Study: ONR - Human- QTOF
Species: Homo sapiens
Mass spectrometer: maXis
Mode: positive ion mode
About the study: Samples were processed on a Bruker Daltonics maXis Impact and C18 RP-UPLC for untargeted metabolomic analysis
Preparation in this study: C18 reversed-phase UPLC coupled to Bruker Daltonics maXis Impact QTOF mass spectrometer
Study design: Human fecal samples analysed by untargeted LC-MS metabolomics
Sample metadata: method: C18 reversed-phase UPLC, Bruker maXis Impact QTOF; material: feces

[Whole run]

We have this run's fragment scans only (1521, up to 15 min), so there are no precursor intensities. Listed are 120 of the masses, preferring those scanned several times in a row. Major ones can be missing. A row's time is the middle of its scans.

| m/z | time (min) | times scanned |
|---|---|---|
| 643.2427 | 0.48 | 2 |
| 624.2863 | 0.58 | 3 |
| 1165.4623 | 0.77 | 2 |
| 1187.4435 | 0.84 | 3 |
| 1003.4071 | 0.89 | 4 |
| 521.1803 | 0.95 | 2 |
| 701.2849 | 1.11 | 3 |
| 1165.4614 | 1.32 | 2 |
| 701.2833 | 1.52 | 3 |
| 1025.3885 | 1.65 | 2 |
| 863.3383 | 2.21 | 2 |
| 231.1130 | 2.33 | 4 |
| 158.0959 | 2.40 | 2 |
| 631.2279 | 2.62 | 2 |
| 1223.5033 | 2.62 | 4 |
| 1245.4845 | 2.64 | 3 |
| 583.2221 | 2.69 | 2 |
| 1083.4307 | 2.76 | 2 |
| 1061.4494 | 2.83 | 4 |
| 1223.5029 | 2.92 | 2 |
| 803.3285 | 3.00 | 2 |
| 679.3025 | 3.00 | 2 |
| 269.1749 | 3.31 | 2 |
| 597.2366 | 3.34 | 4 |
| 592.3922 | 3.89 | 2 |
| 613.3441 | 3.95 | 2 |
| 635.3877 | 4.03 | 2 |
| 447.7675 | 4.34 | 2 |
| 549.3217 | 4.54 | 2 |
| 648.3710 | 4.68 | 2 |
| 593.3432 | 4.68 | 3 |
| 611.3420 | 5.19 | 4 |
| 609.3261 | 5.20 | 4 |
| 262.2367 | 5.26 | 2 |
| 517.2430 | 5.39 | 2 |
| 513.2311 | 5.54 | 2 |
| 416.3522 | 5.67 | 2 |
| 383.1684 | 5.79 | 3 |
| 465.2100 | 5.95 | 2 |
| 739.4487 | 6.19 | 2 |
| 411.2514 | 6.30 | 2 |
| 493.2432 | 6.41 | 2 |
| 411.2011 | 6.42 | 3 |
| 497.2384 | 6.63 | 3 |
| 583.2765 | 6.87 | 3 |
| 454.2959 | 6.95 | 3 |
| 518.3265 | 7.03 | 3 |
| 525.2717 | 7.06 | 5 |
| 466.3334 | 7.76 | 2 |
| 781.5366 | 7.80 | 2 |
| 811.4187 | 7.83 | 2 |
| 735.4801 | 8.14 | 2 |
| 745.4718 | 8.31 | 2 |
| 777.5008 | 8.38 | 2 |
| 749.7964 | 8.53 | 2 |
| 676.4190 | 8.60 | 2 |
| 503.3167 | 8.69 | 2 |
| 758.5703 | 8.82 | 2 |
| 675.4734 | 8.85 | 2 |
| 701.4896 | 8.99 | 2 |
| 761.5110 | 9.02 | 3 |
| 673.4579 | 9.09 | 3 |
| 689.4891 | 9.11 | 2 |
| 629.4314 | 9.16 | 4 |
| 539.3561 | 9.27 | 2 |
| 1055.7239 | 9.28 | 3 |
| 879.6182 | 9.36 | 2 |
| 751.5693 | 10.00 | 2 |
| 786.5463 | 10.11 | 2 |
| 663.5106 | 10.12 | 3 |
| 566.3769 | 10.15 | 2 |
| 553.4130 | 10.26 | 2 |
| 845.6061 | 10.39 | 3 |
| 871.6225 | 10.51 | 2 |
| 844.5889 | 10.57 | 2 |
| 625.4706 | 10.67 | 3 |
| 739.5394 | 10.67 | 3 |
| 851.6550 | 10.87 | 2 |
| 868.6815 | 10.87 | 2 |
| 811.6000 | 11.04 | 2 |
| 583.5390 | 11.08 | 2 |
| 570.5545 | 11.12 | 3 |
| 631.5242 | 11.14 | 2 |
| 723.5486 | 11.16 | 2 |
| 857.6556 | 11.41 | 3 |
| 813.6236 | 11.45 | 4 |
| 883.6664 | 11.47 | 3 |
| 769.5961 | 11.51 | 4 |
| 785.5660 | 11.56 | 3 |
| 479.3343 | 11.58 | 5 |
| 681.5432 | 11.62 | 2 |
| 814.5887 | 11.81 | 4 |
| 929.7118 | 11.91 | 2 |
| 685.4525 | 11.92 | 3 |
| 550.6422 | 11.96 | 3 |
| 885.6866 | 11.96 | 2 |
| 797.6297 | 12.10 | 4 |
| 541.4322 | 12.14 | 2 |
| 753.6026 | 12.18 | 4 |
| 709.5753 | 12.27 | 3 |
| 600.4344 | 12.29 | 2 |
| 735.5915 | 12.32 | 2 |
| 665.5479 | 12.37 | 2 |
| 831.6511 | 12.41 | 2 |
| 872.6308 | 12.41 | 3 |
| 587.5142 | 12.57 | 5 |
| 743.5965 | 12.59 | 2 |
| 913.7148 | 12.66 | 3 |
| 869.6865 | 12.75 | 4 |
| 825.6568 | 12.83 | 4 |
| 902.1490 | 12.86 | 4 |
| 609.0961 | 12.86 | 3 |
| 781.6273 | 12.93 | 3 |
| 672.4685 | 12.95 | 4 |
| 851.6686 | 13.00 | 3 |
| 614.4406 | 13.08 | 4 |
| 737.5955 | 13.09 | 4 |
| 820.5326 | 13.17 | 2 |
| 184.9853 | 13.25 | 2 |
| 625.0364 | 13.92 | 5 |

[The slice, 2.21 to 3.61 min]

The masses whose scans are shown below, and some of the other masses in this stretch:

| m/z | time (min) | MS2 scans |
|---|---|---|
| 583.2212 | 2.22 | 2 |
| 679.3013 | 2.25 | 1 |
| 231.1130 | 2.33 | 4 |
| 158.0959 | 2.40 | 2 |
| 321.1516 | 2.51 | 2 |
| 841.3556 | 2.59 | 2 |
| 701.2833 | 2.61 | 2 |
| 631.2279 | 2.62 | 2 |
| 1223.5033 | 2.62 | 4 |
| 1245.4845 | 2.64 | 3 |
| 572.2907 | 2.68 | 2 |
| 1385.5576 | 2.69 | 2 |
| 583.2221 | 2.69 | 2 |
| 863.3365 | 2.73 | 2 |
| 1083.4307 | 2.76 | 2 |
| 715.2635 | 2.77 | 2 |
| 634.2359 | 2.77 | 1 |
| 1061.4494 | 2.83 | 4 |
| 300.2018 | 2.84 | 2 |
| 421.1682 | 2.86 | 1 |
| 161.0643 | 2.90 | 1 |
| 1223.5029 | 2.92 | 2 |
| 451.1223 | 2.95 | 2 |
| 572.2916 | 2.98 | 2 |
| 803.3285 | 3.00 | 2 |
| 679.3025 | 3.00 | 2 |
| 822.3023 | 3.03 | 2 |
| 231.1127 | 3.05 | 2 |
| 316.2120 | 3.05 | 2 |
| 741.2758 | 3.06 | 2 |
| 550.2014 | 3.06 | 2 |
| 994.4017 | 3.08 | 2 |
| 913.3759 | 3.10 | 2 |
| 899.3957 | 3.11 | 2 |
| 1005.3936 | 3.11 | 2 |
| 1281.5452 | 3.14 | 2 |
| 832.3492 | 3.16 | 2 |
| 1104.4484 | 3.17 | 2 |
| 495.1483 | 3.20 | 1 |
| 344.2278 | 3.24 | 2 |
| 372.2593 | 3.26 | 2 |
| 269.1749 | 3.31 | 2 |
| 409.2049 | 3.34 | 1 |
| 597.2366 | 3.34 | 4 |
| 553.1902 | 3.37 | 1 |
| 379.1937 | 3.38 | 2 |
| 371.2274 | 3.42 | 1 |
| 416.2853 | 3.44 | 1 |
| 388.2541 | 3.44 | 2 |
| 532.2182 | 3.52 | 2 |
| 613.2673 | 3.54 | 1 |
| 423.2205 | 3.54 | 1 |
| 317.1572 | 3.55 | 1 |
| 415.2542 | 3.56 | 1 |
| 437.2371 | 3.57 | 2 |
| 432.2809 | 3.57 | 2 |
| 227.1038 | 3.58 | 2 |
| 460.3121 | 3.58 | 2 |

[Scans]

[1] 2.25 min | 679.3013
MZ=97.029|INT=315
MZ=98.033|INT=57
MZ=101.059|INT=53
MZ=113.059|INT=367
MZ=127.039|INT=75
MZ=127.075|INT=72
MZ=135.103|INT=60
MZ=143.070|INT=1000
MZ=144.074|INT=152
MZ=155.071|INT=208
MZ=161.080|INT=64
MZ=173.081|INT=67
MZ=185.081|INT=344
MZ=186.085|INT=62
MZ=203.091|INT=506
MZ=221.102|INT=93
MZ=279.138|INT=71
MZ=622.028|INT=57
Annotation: Likely formula C27H50O19 ([M+H]+, ion C27H51O19+).
Peak assignments:
- 97.029 C5H5O2+
- 101.059 C5H9O2+
- 113.059 C6H9O2+
- 127.039 C6H7O3+
- 127.075 C7H11O2+
- 135.103 C6H15O3+
- 143.070 C7H11O3+
- 155.071 C8H11O3+
- 161.080 C7H13O4+
- 173.081 C8H13O4+
- 185.081 C9H13O4+
- 203.091 C9H15O5+
- 221.102 C9H17O6+
- 279.138 C19H19O2+

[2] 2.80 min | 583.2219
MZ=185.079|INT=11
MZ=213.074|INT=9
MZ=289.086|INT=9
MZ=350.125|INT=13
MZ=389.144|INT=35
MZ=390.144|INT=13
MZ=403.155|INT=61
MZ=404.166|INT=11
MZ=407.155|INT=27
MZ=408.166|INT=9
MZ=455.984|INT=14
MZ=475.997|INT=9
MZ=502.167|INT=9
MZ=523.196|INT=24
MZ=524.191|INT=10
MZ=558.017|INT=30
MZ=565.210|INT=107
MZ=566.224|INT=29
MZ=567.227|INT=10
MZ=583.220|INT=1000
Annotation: Precursor loses H2O to 565.210, C2H4O2 to 523.196, C6H12O6 to 403.155. Ranked ion formulas (unconfirmed): C37H31N2O5+, score 0.14.

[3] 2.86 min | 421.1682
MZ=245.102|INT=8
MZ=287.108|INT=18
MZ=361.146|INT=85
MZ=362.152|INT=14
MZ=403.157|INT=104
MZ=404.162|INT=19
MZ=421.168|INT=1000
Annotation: Likely formula C16H30O11 ([M+Na]+, ion C16H30NaO11+). Likely class: Organooxygen compounds.
Peak assignments:
- 287.108 C11H20NaO7+ loss of C5H10O4
- 361.146 C14H26NaO9+ loss of C2H4O2
- 403.157 C16H28NaO10+ loss of H2O
- 421.168 precursor

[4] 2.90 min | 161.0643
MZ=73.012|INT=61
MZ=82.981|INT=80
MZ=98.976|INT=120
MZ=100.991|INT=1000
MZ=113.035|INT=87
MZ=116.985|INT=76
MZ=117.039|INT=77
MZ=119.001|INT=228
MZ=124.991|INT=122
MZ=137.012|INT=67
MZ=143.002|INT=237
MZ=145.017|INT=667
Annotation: Reads as calcium adduct ion (CaC9H13+).

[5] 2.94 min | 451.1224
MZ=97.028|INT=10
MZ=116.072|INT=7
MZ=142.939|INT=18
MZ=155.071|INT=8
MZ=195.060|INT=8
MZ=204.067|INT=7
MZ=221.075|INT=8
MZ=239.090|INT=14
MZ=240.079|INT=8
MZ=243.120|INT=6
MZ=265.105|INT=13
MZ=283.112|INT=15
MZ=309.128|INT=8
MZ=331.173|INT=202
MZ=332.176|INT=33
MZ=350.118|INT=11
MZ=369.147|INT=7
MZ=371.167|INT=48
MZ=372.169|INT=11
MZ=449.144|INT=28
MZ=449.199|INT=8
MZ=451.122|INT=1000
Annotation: Ion formula probably C19H24NaO11+. Another ion of the same compound would help confirm this.

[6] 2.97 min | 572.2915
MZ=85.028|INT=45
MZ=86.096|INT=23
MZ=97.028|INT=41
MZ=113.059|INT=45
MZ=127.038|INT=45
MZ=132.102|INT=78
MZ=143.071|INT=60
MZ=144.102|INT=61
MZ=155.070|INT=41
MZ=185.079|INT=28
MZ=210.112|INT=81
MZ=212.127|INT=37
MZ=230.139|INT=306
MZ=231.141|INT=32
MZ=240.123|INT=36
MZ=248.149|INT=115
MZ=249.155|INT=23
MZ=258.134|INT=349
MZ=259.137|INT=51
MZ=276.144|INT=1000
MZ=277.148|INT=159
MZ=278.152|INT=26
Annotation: Ion formula probably C24H46NO14+.
Peak assignments:
- 85.028 C4H5O2+
- 97.028 C5H5O2+
- 113.059 C6H9O2+
- 127.038 C6H7O3+
- 132.102 C6H14NO2+
- 143.071 C7H11O3+
- 144.102 C7H14NO2+
- 155.070 C8H11O3+
- 210.112 C11H16NO3+
- 230.139 C11H20NO4+
- 248.149 C11H22NO5+
- 258.134 C12H20NO5+
- 276.144 C12H22NO6+

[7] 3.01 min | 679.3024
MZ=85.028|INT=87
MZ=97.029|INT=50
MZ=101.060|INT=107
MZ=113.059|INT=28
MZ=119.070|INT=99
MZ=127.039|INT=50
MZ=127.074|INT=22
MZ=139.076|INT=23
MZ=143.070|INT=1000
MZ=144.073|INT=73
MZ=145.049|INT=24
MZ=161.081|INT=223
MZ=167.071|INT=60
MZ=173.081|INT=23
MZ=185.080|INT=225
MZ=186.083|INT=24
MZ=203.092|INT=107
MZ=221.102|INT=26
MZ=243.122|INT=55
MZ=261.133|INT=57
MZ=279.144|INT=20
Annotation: Ion formula probably C27H51O19+. This scan alone may not settle the call.
Peak assignments:
- 85.028 C4H5O2+
- 97.029 C5H5O2+
- 101.060 C5H9O2+
- 119.070 C5H11O3+
- 127.039 C6H7O3+
- 143.070 C7H11O3+
- 161.081 C7H13O4+
- 167.071 C9H11O3+
- 185.080 C9H13O4+
- 203.092 C9H15O5+
- 243.122 C12H19O5+
- 261.133 C12H21O6+

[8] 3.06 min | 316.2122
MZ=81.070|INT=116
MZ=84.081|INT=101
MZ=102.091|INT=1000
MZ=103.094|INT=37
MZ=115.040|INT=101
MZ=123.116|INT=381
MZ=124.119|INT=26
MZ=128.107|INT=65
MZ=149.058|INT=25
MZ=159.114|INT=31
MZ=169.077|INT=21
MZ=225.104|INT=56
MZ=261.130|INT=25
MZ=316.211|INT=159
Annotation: Likely formula C16H29NO5 ([M+H]+, ion C16H30NO5+). Likely class: Fatty Acyls.
Ranked candidates for C16H29NO5 [M+H]+:
- COC(=O)CCC(=O)OCCN1C(C)(C)CC(O)CC1(C)C, p=0.11
- CC1(C)CC(OC(=O)CCCC(=O)O)CC(C)(C)N1CCO (in silico), p=0.03
- COC(=O)CCC(=O)OC1CC(C)(C)N(CCO)C(C)(C)C1 (in silico), p=0.03
- not listed, p=0.83
Peak assignments:
- 81.070 C6H9+
- 84.081 C5H10N+
- 102.091 C5H12NO+
- 115.040 C5H7O3+
- 123.116 C9H15+ loss of C7H15NO5
- 128.107 C7H14NO+ loss of C9H16O4
- 316.211 precursor

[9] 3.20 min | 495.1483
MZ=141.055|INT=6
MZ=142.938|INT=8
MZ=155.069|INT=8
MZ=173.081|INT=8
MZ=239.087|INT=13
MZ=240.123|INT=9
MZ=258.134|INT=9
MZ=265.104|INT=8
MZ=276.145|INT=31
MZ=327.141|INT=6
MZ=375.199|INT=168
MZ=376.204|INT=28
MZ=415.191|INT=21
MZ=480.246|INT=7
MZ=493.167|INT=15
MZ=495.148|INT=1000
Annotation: Precursor loses SO3 to 415.191. Ranked ion formulas (unconfirmed): C25H30NaO5P2+, score 0.08.

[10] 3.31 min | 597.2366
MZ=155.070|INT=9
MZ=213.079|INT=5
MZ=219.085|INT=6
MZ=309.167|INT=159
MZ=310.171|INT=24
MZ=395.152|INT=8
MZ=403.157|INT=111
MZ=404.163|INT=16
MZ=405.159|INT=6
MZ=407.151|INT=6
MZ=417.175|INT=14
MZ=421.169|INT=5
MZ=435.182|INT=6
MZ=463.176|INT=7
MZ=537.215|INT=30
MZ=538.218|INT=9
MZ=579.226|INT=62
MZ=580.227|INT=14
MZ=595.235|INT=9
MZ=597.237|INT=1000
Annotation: Precursor loses H2O to 579.226, C2H4O2 to 537.215. Ranked ion formulas (unconfirmed): C32H37O11+, score 0.79. The first would be C32H36O11 as [M+H]+. If C32H37O11+: assigned ions: 579.226 C32H35O10+, 537.215 C30H33O9+, 463.176 C27H27O7+, 417.175 C19H29O10+, 155.070 C8H11O3+.

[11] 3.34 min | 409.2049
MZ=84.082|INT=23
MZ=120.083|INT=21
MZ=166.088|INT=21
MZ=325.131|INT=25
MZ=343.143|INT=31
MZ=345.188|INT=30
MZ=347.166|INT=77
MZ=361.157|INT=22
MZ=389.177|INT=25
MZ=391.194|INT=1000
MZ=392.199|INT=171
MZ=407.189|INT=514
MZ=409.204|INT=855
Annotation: Precursor loses H2O to 391.194. Ranked ion formulas (unconfirmed): C23H26FN4O2+, score 0.78; C20H27F2N4O3+, score 0.14. The first would be C23H25FN4O2 as [M+H]+. If C23H26FN4O2+: peaks explained: 391.194 C23H24FN4O+, 347.166 C21H20FN4+.

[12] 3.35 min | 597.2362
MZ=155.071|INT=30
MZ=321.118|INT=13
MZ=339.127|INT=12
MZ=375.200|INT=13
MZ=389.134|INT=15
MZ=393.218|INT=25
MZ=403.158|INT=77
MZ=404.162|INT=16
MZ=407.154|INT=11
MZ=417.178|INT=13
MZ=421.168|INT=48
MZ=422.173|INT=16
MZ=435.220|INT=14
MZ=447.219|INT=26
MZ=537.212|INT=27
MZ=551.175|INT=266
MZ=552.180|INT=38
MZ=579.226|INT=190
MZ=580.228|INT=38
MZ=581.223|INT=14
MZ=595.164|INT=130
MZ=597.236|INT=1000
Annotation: Precursor loses H2O to 579.226, C2H4O2 to 537.212.

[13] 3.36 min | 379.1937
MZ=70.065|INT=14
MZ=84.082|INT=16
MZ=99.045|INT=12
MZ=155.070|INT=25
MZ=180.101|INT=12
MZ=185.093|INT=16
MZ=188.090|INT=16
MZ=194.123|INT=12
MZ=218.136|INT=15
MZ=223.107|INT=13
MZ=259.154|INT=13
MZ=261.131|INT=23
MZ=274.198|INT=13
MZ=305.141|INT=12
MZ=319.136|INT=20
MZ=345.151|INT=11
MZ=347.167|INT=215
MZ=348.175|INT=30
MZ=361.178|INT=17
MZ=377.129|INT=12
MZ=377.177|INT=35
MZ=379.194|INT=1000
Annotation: Precursor loses CH4O to 347.167. By mass alone: 84.082 C5H10N+, 70.065 C4H8N+.

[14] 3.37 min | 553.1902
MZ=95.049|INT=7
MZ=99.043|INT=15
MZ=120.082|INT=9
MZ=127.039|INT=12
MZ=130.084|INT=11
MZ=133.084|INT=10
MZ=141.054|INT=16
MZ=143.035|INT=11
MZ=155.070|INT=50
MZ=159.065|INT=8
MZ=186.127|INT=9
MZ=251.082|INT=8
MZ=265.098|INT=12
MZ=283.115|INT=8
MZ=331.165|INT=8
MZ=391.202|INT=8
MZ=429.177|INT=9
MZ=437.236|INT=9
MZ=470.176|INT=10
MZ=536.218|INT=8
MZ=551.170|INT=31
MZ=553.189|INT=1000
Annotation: Ranked ion formulas (unconfirmed): C25H34ClN4O6S+, score 0.10.

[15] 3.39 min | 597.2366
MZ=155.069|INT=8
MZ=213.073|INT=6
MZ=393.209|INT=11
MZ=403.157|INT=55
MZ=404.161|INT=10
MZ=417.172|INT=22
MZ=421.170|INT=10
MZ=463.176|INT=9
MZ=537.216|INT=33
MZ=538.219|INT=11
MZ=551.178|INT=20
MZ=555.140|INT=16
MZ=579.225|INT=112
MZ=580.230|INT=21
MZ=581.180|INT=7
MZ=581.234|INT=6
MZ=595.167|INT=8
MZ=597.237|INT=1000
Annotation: Precursor loses H2O to 579.225, C2H4O2 to 537.216, C6H12O6 to 417.172. Ranked ion formulas (unconfirmed): C33H33N4O7+, score 0.18.

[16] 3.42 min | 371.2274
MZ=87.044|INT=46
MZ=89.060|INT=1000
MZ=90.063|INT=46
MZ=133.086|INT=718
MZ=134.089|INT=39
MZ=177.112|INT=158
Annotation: Best structure, with high confidence: Octaethylene glycol, OCCOCCOCCOCCOCCOCCOCCOCCO (C16H34O9, [M+H]+). Likely class: Organooxygen compounds.
Ranked candidates for C16H34O9 [M+H]+:
- Octaethylene glycol, OCCOCCOCCOCCOCCOCCOCCOCCO, p=0.92
- not listed, p=0.08
Peak assignments:
- 87.044 C4H7O2+
- 89.060 C4H9O2+
- 133.086 C6H13O3+
- 177.112 C8H17O4+ loss of C8H18O5

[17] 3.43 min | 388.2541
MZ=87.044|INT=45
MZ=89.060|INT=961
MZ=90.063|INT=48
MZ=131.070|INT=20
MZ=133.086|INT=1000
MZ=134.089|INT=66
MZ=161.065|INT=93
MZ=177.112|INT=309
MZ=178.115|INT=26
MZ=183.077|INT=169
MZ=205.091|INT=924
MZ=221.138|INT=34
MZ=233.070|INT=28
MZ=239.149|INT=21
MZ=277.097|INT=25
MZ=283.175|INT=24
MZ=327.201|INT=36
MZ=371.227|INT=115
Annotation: Appears at about the same time as scan 16, and together they fit one molecule, C16H34O9, as [M+H]+ there and [M+NH4]+ here. Likely Octaethylene glycol, OCCOCCOCCOCCOCCOCCOCCOCCO (C16H34O9, [M+NH4]+). Likely class: Organooxygen compounds.
Ranked candidates for C16H34O9 [M+NH4]+:
- Octaethylene glycol, OCCOCCOCCOCCOCCOCCOCCOCCO, p=0.83
- not listed, p=0.17
Peak assignments:
- 87.044 C4H7O2+
- 89.060 C4H9O2+
- 133.086 C6H13O3+
- 177.112 C8H17O4+
- 371.227 C16H35O9+ loss of NH3

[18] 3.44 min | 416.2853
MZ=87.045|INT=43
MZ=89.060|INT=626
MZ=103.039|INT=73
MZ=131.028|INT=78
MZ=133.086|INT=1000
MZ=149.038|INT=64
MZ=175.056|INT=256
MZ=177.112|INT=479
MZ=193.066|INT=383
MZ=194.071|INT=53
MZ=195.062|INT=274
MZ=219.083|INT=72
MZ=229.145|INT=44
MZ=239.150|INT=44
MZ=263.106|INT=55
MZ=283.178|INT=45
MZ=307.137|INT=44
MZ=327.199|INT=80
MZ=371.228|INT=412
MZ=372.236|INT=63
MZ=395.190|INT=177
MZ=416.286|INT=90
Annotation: Likely formula C18H38O9 ([M+NH4]+, ion C18H42NO9+). Likely class: Organooxygen compounds.
Ranked candidates for C18H38O9 [M+NH4]+:
- 3,6,9,12,15,18,21,24-octaoxahexacosan-1-ol, CCOCCOCCOCCOCCOCCOCCOCCOCCO, p=0.41
- not listed, p=0.59
Peak assignments:
- 87.045 C4H7O2+
- 89.060 C4H9O2+
- 103.039 C4H7O3+
- 133.086 C6H13O3+
- 177.112 C8H17O4+
- 239.150 C10H23O6+ loss of C8H19NO3
- 283.178 C12H27O7+ loss of C6H15NO2
- 327.199 C14H31O8+ loss of C4H11NO
- 371.228 C16H35O9+ loss of C2H7N
- 416.286 precursor

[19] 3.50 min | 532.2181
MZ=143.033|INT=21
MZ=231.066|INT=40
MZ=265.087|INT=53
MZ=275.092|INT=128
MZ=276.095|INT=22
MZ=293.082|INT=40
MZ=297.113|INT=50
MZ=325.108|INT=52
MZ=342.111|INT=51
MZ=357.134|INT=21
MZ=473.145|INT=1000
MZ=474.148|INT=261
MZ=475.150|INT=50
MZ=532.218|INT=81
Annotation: Precursor loses C3H9N to 473.145. Ranked ion formulas (unconfirmed): C27H34NO10+, score 0.14.

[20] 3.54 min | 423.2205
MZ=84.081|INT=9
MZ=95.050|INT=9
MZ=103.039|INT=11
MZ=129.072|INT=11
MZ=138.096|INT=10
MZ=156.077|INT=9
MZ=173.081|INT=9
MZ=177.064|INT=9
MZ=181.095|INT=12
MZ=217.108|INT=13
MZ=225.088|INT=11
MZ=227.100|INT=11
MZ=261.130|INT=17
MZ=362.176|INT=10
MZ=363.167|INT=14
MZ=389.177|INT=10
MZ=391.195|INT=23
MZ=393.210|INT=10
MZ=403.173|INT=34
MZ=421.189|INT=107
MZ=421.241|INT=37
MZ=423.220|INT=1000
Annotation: Precursor loses CH4O to 391.195. By mass alone: 84.081 C5H10N+.

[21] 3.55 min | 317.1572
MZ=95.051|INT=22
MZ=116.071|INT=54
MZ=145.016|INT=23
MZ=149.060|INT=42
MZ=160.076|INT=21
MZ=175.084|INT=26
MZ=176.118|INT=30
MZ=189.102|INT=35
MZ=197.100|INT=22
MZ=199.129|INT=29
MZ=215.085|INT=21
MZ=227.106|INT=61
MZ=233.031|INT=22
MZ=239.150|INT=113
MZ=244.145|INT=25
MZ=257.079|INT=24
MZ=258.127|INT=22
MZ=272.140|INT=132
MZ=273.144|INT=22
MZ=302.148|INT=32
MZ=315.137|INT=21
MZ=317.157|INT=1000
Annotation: By mass alone: 116.071 C5H10NO2+.

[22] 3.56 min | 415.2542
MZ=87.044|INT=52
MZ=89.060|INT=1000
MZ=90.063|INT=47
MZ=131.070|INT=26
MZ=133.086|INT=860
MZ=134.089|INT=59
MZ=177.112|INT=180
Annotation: Nonaethylene glycol, C18H38O10, [M+H]+, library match (level 2). SMILES OCCOCCOCCOCCOCCOCCOCCOCCOCCO. Compound class: Organooxygen compounds.
Peak assignments:
- 87.044 C4H7O2+
- 89.060 C4H9O2+
- 131.070 C6H11O3+
- 133.086 C6H13O3+
- 177.112 C8H17O4+

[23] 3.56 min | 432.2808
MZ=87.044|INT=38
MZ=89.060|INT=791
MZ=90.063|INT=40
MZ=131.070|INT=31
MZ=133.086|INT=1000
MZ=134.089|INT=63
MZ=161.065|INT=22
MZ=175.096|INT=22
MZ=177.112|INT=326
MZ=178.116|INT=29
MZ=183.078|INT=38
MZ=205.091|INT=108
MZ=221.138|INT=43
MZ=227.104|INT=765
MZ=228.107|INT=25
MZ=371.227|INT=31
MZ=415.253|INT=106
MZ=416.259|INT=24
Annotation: Comes out with scan 22, and together they fit one molecule, C18H38O10, as [M+H]+ there and [M+NH4]+ here. Tentatively Nonaethylene glycol, OCCOCCOCCOCCOCCOCCOCCOCCOCCO (C18H38O10, [M+NH4]+). Likely class: Organooxygen compounds.
Ranked candidates for C18H38O10 [M+NH4]+:
- Nonaethylene glycol, OCCOCCOCCOCCOCCOCCOCCOCCOCCO, p=0.68
- not listed, p=0.32
Peak assignments:
- 89.060 C4H9O2+
- 133.086 C6H13O3+
- 177.112 C8H17O4+
- 221.138 C10H21O5+
- 227.104 C15H15O2+
- 415.253 C18H39O10+ loss of NH3

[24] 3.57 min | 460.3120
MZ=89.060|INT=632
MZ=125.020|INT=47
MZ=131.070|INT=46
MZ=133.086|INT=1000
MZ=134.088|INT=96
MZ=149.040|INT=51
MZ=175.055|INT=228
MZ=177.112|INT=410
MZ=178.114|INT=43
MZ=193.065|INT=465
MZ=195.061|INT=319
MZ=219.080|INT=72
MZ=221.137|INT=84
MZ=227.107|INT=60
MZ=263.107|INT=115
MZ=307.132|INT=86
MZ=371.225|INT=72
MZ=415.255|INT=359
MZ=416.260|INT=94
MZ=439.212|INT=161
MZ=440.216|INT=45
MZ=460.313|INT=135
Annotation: Likely formula C20H42O10 ([M+NH4]+, ion C20H46NO10+). Likely class: Organooxygen compounds.
Ranked candidates for C20H42O10 [M+NH4]+:
- PEG-10EO, CCOCCOCCOCCOCCOCCOCCOCCOCCOCCO, p=0.54
- not listed, p=0.46
Peak assignments:
- 89.060 C4H9O2+
- 131.070 C6H11O3+
- 133.086 C6H13O3+
- 177.112 C8H17O4+
- 221.137 C10H21O5+
- 227.107 C15H15O2+
- 371.225 C16H35O9+ loss of C4H11NO
- 415.255 C18H39O10+ loss of C2H7N
- 460.313 precursor

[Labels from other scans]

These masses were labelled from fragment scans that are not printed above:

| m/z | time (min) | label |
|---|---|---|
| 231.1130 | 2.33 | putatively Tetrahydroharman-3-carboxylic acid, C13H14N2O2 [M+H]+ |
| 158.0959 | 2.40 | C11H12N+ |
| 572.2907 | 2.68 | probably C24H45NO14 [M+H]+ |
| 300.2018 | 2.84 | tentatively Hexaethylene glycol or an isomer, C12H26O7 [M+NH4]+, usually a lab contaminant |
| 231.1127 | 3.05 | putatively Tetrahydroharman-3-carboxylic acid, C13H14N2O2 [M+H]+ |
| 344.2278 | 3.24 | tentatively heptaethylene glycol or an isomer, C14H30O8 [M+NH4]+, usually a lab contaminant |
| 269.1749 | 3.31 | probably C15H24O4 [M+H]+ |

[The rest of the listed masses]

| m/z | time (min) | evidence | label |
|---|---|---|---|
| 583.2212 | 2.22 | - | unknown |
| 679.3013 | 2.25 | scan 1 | probably C27H50O19 [M+H]+ |
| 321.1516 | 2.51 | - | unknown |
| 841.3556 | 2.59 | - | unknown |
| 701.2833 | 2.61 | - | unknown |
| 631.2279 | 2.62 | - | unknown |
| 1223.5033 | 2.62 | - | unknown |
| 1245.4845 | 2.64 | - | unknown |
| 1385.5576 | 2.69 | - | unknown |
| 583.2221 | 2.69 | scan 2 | unknown |
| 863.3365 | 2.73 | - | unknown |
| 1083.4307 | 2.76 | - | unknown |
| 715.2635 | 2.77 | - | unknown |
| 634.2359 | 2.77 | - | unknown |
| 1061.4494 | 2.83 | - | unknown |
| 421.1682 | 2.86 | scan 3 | probably C16H30O11 [M+Na]+ |
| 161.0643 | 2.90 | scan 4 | probably a calcium adduct ion, in a PEG-type series, so probably a contaminant |
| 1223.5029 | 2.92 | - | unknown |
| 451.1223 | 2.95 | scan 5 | tentatively C19H24NaO11+ |
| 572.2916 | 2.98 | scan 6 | tentatively C24H46NO14+ |
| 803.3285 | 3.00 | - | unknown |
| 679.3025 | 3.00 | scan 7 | tentatively C27H51O19+ |
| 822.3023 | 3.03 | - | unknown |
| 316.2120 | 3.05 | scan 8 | probably C16H29NO5 [M+H]+ |
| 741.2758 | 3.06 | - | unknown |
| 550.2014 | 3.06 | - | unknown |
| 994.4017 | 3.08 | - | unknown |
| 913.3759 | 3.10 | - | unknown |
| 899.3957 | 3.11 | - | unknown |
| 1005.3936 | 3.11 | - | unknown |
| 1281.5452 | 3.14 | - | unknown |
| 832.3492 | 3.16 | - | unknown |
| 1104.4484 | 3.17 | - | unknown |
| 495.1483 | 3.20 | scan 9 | unknown |
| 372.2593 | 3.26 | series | probably a PEG-type polymer or detergent, in a series with steps of C2H4O |
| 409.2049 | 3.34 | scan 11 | unknown |
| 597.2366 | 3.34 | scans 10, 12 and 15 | unknown |
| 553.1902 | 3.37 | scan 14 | unknown |
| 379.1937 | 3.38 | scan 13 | unknown |
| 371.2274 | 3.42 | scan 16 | Octaethylene glycol, C16H34O9 [M+H]+, usually a lab contaminant |
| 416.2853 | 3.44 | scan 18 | probably C18H38O9 [M+NH4]+, in a PEG-type series, so probably a contaminant |
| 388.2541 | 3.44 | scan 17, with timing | probably [M+NH4]+ of the molecule that gives 371.2274 (Octaethylene glycol), usually a lab contaminant |
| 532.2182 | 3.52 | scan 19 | unknown |
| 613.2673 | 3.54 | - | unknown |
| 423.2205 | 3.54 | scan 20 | unknown |
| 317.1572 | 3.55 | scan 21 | unknown |
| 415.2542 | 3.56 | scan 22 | putatively Nonaethylene glycol, C18H38O10 [M+H]+, usually a lab contaminant |
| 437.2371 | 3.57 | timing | probably [M+Na]+ of the molecule that gives 415.2542 (putatively Nonaethylene glycol), usually a lab contaminant |
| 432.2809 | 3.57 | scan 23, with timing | probably [M+NH4]+ of the molecule that gives 415.2542 (putatively Nonaethylene glycol), usually a lab contaminant |
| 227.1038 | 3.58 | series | probably a PEG-type polymer or detergent, in a series with steps of C2H4O |
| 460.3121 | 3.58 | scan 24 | probably C20H42O10 [M+NH4]+, in a PEG-type series, so probably a contaminant |

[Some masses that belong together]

- At 3.42 min, 2 masses probably come from one molecule, Octaethylene glycol (C16H34O9), usually a lab contaminant: 371.2274 [M+H]+ and 388.2541 [M+NH4]+.
- At 3.56 min, 3 masses probably come from one molecule, putatively Nonaethylene glycol (C18H38O10), usually a lab contaminant: 415.2542 [M+H]+, 437.2371 [M+Na]+ and 432.2809 [M+NH4]+.